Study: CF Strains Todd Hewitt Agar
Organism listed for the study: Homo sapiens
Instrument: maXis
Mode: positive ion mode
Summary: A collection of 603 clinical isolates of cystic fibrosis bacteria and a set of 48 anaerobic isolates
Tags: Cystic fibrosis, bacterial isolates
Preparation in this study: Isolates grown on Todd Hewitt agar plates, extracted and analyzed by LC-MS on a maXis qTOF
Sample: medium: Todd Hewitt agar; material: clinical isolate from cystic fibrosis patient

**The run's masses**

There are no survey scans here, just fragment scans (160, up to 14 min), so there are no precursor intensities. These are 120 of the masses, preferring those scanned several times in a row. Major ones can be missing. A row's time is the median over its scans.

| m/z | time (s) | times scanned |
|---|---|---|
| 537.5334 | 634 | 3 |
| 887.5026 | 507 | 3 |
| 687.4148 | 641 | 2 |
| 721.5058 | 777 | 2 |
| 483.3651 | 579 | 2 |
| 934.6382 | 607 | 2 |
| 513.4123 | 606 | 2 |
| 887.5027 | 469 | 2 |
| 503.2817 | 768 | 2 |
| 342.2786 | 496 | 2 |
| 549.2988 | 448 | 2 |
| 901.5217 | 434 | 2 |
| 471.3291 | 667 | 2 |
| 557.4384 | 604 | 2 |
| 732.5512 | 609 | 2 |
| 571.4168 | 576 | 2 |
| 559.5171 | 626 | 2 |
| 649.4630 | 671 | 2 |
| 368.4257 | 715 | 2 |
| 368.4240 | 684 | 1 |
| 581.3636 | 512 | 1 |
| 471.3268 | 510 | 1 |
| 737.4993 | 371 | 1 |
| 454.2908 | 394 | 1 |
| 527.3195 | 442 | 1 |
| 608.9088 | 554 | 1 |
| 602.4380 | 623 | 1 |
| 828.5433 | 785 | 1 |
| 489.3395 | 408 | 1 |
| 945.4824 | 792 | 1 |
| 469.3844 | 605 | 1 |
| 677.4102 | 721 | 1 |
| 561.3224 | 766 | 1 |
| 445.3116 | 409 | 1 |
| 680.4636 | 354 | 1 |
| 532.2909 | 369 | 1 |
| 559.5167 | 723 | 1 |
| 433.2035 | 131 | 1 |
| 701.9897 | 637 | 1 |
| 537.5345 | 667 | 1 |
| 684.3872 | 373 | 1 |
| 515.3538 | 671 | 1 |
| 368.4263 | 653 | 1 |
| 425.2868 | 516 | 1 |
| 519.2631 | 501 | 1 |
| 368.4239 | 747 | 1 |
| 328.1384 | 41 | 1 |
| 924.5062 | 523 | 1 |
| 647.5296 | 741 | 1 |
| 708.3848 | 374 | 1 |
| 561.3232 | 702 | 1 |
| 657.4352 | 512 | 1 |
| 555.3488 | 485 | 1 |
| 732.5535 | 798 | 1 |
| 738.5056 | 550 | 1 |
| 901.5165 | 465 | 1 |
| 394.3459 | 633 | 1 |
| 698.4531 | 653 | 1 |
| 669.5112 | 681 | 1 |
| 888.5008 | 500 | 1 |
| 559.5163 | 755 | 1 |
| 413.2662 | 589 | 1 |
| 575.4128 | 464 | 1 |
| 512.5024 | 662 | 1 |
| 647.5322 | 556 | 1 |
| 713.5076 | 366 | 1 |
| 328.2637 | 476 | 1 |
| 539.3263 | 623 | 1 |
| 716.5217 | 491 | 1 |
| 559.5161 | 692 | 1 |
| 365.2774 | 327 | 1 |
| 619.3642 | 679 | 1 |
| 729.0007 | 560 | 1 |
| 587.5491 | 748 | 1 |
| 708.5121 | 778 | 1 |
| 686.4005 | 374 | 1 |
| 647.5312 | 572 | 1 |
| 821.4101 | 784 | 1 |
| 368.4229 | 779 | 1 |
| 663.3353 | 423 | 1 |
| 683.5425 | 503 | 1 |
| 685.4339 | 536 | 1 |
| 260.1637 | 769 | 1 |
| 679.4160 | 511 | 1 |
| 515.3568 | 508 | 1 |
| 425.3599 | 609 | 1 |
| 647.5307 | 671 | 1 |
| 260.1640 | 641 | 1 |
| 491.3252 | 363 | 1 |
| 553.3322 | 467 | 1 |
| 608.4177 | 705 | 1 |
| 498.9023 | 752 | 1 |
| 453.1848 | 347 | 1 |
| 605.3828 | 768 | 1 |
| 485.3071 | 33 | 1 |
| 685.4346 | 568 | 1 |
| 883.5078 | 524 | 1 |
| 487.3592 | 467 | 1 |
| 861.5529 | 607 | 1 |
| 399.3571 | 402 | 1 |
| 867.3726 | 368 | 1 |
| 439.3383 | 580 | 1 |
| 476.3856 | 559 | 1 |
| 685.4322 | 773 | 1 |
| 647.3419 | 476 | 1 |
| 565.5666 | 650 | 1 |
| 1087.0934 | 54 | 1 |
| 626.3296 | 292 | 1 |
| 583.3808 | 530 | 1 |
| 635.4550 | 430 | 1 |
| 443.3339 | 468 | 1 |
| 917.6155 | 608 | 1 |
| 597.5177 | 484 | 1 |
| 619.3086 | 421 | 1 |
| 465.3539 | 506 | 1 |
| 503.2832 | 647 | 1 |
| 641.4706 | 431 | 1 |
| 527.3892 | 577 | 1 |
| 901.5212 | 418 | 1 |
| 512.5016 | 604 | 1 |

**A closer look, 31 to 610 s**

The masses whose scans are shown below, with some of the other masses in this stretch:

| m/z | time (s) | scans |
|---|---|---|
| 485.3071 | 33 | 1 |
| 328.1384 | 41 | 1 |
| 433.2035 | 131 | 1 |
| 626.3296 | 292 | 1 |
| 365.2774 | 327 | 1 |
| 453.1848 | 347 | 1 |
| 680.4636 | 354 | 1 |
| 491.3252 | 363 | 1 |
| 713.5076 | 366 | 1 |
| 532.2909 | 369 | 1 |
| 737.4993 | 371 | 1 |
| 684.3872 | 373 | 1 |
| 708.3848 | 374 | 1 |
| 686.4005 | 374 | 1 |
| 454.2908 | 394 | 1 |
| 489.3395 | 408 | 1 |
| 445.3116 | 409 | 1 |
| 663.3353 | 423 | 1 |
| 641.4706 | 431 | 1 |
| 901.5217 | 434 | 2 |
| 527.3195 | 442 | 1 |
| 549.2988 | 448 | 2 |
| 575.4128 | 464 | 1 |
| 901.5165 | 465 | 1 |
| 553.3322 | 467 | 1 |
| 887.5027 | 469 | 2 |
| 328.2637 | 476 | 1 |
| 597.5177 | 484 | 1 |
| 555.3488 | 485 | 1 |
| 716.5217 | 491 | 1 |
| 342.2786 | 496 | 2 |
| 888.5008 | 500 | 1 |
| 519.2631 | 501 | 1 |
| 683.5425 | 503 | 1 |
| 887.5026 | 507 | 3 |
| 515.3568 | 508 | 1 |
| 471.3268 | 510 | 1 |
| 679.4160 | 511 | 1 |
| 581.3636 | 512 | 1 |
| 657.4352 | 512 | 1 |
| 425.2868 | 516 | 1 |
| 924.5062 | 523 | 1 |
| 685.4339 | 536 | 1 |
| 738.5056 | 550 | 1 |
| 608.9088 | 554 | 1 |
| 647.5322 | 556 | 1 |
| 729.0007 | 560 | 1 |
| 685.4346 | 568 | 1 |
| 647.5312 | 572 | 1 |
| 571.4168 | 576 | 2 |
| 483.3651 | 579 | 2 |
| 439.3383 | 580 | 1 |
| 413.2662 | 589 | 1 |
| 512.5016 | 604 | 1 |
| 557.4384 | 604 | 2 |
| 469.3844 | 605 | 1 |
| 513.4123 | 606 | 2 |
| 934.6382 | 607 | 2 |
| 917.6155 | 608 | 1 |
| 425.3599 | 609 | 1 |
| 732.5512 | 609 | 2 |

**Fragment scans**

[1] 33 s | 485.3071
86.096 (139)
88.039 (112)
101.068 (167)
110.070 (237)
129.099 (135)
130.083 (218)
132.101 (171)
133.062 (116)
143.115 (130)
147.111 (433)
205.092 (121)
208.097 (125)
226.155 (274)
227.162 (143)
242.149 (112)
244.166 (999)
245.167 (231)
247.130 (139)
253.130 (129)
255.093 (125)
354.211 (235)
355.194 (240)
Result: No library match. Formula: undetermined. Small ions: 147.111 C6H15N2O2+, 88.039 C3H6NO2+, 86.096 C5H12N+.

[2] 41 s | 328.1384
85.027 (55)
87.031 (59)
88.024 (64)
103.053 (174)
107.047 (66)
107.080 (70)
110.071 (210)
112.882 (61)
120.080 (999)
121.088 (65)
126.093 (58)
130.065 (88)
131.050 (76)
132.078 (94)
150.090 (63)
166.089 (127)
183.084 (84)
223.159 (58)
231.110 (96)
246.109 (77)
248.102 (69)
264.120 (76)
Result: C15H22NO7+; most likely C15H21NO7 as [M+H]+. No structure assigned. This scan alone may not settle the call. Confidence 0.77.
Peak formulas, by exact mass: 103.053: C8H7+ | 120.080: C8H10N+ | 130.065: C9H8N+ (C6H14O7 lost) | 131.050: C9H7O+ (C6H15NO6 lost) | 150.090: C9H12NO+ (C6H10O6 lost)

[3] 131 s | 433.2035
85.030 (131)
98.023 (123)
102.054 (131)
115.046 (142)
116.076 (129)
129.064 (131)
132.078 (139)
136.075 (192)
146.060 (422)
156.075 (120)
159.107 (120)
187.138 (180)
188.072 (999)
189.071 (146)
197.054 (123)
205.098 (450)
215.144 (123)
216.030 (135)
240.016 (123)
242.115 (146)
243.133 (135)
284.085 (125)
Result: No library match. Formula: undetermined. Small ions: 102.054 C4H8NO2+, 98.023 C4H4NO2+.

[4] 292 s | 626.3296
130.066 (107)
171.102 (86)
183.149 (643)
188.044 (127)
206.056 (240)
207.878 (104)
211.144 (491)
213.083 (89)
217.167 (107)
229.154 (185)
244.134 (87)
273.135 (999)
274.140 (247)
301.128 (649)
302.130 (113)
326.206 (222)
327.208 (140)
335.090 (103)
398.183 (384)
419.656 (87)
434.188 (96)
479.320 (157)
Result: C31H44N7O7+; most likely C31H43N7O7 as [M+H]+. No structure assigned. Confidence 0.80.
Peak formulas, by exact mass: 171.102: C9H15O3+ | 183.149: C10H19N2O+ | 206.056: C9H8N3O3+ | 211.144: C11H19N2O2+ | 229.154: C11H21N2O3+ | 398.183: C20H24N5O4+

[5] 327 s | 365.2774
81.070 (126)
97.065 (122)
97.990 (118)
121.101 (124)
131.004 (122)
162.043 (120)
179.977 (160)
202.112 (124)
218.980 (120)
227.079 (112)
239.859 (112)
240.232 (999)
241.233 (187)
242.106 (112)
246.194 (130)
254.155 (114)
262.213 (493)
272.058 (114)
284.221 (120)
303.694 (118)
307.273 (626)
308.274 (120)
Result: Tentatively Lauramidopropyl betaine, CCCCCCCCCCCC(=O)NCCC[N+](C)(C)CC(=O)[O-] or a related isomer (C19H38N2O3, [M+Na]+). Confidence 0.61.
Peak formulas, by exact mass: 81.070: C6H9+ | 97.065: C6H9O+ | 121.101: C9H13+ | 240.232: C15H30NO+ (C4H8NNaO2 lost) | 262.213: C15H29NNaO+ (C4H9NO2 lost) | 284.221: C16H30NO3+ (C3H8NNa lost)

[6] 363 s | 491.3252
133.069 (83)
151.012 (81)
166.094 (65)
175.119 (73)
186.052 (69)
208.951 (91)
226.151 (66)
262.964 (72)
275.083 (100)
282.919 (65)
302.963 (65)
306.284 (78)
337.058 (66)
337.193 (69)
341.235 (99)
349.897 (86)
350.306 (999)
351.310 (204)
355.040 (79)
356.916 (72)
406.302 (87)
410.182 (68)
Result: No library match. Formula: undetermined. Losses from the precursor: C2H8NO4P to 350.306.

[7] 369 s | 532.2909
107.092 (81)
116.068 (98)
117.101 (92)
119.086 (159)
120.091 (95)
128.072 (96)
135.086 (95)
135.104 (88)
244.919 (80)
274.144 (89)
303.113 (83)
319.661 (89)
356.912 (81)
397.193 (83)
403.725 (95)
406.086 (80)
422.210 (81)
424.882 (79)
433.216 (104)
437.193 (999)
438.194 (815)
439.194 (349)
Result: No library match. Formula: undetermined. Small ions: 119.086 C9H11+, 117.101 C5H13N2O+.

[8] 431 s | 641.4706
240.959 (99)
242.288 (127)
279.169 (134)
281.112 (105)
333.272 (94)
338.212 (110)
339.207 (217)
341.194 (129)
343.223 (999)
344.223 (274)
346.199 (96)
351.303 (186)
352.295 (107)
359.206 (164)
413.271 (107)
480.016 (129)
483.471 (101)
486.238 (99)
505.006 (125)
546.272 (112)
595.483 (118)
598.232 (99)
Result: Ion formula probably C38H66NaO6+.
Peak formulas, by exact mass: 279.169: C18H24NaO+ | 333.272: C20H38NaO2+ | 343.223: C20H32NaO3+

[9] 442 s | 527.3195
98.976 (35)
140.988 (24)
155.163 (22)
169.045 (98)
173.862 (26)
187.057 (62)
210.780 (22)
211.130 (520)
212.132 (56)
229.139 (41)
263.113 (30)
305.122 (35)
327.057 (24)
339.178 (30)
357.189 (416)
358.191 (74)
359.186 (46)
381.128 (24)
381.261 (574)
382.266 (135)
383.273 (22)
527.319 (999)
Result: Likely Rha-C10-C10, CCCCCCCC(CC(=O)O)OC(=O)CC(CCCCCCC)OC1OC(C)C(O)C(O)C1O or a close isomer (C26H48O9, [M+Na]+). Confidence 0.79.
Peak formulas, by exact mass: 169.045: C6H10NaO4+ | 187.057: C6H12NaO5+ | 229.139: C10H22NaO4+ | 263.113: C11H19O7+ | 339.178: C16H28NaO6+ (C10H20O3 lost) | 381.261: C20H38NaO5+ (C6H10O4 lost) | 527.319: C26H48NaO9+ (precursor)

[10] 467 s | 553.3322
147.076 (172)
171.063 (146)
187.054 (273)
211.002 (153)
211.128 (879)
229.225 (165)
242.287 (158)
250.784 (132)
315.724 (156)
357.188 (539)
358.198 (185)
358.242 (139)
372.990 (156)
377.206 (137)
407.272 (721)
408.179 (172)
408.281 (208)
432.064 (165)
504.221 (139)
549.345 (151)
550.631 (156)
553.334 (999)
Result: Ion formula probably C28H50NaO9+. This scan alone may not settle the call.

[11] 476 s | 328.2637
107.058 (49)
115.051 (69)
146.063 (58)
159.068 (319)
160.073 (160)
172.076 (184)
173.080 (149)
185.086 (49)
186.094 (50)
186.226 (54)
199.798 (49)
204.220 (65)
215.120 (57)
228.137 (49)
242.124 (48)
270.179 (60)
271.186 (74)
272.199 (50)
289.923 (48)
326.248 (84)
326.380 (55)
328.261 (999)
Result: Ion formula C22H34NO+; adduct and structure open.

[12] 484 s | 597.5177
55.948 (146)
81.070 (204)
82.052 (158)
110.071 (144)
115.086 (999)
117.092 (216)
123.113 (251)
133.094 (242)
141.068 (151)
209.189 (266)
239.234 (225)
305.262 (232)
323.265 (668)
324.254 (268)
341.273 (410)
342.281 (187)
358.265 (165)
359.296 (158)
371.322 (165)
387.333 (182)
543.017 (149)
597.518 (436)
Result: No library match. Formula: undetermined. Small ions: 117.092 C6H13O2+, 115.086 C5H11N2O+, 81.070 C6H9+.

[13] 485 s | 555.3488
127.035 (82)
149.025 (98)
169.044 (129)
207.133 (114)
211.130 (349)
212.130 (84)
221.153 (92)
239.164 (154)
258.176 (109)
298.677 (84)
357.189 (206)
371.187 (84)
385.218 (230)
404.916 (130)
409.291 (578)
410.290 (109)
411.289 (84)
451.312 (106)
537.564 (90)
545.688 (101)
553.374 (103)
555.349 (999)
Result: Ion formula probably C28H52NaO9+. This scan alone may not settle the call.

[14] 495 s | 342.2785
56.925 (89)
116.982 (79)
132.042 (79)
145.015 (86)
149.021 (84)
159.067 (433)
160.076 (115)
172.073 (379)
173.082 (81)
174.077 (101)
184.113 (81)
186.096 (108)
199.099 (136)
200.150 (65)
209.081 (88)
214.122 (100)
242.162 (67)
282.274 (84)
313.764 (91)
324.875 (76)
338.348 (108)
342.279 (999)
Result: Ion formula probably C23H36NO+.

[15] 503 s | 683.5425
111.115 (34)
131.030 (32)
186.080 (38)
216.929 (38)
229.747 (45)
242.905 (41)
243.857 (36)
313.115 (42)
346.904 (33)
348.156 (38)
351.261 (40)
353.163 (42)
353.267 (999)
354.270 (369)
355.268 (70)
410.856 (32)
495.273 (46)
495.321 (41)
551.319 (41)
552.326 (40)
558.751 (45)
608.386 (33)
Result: Ion formula probably C38H76NaO8+. This scan alone may not settle the call. Confidence 0.90.

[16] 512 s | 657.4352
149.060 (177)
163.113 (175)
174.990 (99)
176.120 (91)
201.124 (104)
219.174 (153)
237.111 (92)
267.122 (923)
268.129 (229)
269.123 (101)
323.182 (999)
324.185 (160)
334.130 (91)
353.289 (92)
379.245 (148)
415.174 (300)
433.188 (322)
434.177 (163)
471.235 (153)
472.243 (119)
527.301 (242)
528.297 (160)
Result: Tentatively CC(C)(C)c1cc(CCC(=O)OCC(CO)(CO)COC(=O)CCc2cc(C(C)(C)C)c(O)c(C(C)(C)C)c2)cc(C(C)(C)C)c1O (C39H60O8, [M+H]+). Confidence 0.60. Likely class: Benzene and substituted derivatives.
Peak formulas, by exact mass: 149.060: C9H9O2+ | 219.174: C15H23O+ | 237.111: C13H17O4+ | 267.122: C14H19O5+ | 269.123: C10H21O8+ | 323.182: C18H27O5+ | 379.245: C22H35O5+ | 415.174: C23H27O7+ | 433.188: C23H29O8+ | 471.235: C27H35O7+ (C12H26O lost) | 527.301: C31H43O7+ (C8H18O lost)
Possible structures for C39H60O8 [M+H]+ (probability): CC(C)(C)c1cc(CCC(=O)OCC(CO)(CO)COC(=O)CCc2cc(C(C)(C)C)c(O)c(C(C)(C)C)c2)cc(C(C)(C)C)c1O 0.60 | CC(C)(C)c1cc(CCC(=O)OCC(C)(COC(=O)CCc2cc(C(C)(C)C)c(O)c(C(C)(C)C)c2)C(O)O)cc(C(C)(C)C)c1O 0.07 | none of these 0.33

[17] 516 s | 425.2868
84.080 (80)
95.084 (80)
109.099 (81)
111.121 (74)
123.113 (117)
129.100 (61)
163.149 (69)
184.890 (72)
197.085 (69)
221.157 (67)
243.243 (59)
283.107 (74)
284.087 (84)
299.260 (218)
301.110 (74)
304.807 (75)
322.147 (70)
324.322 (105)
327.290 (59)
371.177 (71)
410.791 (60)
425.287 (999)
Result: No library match. Formula: undetermined. Small ions: 163.149 C12H19+, 84.080 C5H10N+.

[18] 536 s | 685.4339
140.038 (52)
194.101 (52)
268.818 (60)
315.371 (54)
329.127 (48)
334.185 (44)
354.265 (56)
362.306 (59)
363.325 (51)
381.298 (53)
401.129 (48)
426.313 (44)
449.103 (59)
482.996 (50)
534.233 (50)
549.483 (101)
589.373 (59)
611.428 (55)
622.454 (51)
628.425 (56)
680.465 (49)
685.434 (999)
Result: Ion formula C42H63NaO4P+; adduct and structure open. Another ion of the same compound would help confirm this.

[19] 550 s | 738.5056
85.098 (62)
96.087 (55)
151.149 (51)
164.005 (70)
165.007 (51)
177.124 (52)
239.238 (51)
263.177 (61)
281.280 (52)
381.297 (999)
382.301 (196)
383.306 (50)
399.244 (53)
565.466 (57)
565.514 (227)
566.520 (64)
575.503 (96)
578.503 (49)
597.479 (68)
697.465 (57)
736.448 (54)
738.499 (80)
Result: A weak lead: PE 34:2, C39H74NO8P, [M+Na]+. Another ion of the same compound would help confirm this. Confidence 0.63.
Peak formulas, by exact mass: 151.149: C11H19+ | 177.124: C10H18NaO+ | 239.238: C16H31O+ | 597.479: C37H66NaO4+ (C2H8NO4P lost) | 738.499: C39H74NNaO8P+ (precursor)

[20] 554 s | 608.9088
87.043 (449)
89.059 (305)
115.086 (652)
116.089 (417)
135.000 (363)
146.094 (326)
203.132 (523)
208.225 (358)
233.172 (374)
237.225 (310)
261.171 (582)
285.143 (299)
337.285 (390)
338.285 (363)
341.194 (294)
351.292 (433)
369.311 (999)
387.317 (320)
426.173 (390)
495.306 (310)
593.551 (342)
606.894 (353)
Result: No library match. Formula: undetermined. Small ions: 115.086 C5H11N2O+, 89.059 C4H9O2+, 87.043 C4H7O2+.

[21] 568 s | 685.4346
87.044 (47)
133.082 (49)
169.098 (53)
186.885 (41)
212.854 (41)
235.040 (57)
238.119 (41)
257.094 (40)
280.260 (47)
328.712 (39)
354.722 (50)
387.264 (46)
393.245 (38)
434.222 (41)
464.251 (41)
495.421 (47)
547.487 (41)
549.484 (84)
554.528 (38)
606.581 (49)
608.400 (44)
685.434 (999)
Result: Ion formula C42H63NaO4P+; adduct and structure open. Another ion of the same compound would help confirm this.

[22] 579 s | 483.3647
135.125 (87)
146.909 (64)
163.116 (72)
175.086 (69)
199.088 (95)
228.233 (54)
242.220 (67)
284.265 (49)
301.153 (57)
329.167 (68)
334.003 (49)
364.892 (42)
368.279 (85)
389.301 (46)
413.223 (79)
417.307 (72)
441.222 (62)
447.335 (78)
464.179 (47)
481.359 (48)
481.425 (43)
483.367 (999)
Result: Ion formula probably C26H52NaO6+. Another ion of the same compound would help confirm this.

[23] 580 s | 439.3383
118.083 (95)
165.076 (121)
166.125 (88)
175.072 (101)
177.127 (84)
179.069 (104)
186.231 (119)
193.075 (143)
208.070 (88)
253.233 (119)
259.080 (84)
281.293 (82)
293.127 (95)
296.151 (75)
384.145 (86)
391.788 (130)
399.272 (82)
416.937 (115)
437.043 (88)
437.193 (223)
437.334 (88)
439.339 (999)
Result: Ion formula probably C24H48NaO5+. Another ion of the same compound would help confirm this.

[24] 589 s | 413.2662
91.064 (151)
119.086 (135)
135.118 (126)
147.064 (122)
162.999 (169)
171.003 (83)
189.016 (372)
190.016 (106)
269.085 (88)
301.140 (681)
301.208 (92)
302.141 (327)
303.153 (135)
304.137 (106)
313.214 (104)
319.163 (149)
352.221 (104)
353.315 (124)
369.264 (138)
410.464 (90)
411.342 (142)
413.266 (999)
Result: Tentatively Diisooctyl phthalate, CC(C)CCCCCOC(=O)c1ccccc1C(=O)OCCCCCC(C)C or a related isomer (C24H38O4, [M+Na]+).

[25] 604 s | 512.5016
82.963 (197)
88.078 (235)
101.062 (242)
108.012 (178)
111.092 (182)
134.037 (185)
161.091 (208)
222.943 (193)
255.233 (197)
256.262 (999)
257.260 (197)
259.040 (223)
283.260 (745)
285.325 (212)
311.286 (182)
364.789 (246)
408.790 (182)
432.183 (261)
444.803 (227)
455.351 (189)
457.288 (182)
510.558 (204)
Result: Ion formula probably C32H66NO3+. Much of the strong signal is not assigned to this ion.

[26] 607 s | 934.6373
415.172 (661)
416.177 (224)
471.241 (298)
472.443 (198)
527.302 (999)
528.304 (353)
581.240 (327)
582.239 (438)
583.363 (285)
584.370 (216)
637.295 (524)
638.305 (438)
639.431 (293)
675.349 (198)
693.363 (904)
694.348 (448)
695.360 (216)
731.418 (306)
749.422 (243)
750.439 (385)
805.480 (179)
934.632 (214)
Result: Ion formula probably C56H88NO10+. Another ion of the same compound would help confirm this. Confidence 0.71.
Peak formulas, by exact mass: 415.172: C23H27O7+ | 581.240: C32H37O10+ | 583.363: C35H51O7+ | 584.370: C38H50NO4+ | 637.295: C36H45O10+ | 693.363: C40H53O10+ | 749.422: C44H61O10+ (C12H27N lost) | 805.480: C48H69O10+ (C8H19N lost) | 934.632: C56H88NO10+ (precursor)

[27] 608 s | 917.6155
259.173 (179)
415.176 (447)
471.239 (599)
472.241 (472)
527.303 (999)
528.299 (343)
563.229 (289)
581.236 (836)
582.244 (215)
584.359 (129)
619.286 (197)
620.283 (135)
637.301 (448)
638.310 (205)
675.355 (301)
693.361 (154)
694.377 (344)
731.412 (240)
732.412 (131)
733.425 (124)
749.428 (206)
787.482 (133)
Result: Ion formula probably C56H85O10+. This scan alone may not settle the call. Confidence 0.81.
Peak formulas, by exact mass: 415.176: C23H27O7+ | 471.239: C27H35O7+ | 563.229: C32H35O9+ | 581.236: C32H37O10+ | 619.286: C36H43O9+ | 637.301: C36H45O10+ | 675.355: C40H51O9+ | 693.361: C40H53O10+ | 731.412: C44H59O9+ (C12H26O lost) | 733.425: C44H61O9+ (C12H24O lost) | 749.428: C44H61O10+ (C12H24 lost) | 787.482: C48H67O9+ (C8H18O lost)

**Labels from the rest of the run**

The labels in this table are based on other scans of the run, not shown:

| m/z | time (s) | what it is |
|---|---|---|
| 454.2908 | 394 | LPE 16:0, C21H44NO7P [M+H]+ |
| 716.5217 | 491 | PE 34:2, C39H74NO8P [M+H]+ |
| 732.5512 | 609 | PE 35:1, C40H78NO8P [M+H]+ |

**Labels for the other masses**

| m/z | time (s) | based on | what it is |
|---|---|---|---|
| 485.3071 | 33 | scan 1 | unlabelled |
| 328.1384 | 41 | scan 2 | probably C15H21NO7 [M+H]+ |
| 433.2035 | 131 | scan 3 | unlabelled |
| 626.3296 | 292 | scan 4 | probably C31H43N7O7 [M+H]+ |
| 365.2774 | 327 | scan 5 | tentatively Lauramidopropyl betaine or an isomer, C19H38N2O3 [M+Na]+, usually a lab contaminant |
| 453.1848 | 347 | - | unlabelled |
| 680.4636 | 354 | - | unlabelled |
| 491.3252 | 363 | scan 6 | unlabelled |
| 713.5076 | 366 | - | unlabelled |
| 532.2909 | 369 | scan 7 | unlabelled |
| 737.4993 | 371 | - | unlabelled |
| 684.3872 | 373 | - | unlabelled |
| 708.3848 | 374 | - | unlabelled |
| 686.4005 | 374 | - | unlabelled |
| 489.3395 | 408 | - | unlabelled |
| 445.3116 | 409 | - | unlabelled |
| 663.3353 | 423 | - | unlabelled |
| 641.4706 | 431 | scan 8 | tentatively C38H66NaO6+ |
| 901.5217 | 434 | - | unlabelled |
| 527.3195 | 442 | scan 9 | likely Rha-C10-C10 or an isomer, C26H48O9 [M+Na]+ |
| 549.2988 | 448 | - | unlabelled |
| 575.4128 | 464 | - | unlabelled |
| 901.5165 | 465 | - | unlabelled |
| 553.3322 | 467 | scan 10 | tentatively C28H50NaO9+ |
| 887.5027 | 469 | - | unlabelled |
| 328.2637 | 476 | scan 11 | probably C22H34NO+ |
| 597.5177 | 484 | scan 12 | unlabelled |
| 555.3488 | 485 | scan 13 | tentatively C28H52NaO9+ |
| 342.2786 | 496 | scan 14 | tentatively C23H36NO+ |
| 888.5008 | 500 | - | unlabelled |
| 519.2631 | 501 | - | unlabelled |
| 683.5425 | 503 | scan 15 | tentatively C38H76NaO8+ |
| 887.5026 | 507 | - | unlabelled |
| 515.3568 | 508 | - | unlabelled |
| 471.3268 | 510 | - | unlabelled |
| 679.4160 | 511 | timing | probably [M+Na]+ of the molecule that gives 657.4352 (C39H60O8), usually a lab contaminant |
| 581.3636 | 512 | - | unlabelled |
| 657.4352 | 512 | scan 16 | tentatively CC(C)(C)c1cc(CCC(=O)OCC(CO)(CO)COC(=O)CCc2cc(C(C)(C)C)c(O)c(C(C)(C)C)c2)cc(C(C)(C)C)c1O, C39H60O8 [M+H]+, usually a lab contaminant |
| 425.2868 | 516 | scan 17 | unlabelled |
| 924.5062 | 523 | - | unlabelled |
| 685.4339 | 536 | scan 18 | probably C42H63NaO4P+ |
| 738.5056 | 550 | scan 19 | tentatively PE 34:2, C39H74NO8P [M+Na]+ |
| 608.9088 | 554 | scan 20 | unlabelled |
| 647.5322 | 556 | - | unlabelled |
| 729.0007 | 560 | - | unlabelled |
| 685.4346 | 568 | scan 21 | probably C42H63NaO4P+ |
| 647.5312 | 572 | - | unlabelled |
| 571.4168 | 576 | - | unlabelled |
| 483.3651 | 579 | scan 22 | tentatively C26H52NaO6+ |
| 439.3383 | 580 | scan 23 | tentatively C24H48NaO5+ |
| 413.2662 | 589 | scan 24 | tentatively Diisooctyl phthalate or an isomer, C24H38O4 [M+Na]+, usually a lab contaminant |
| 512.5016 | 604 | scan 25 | tentatively C32H66NO3+ (the spectrum may be mixed) |
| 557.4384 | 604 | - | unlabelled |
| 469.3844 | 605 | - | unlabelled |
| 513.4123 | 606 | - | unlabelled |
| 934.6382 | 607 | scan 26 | tentatively C56H88NO10+ |
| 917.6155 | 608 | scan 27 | tentatively C56H85O10+ |
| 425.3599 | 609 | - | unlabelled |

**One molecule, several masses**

- At 512 s, 2 masses probably come from one molecule, tentatively CC(C)(C)c1cc(CCC(=O)OCC(CO)(CO)COC(=O)CCc2cc(C(C)(C)C)c(O)c(C(C)(C)C)c2)cc(C(C)(C)C)c1O (C39H60O8), usually a lab contaminant: 657.4352 [M+H]+ and 679.4160 [M+Na]+.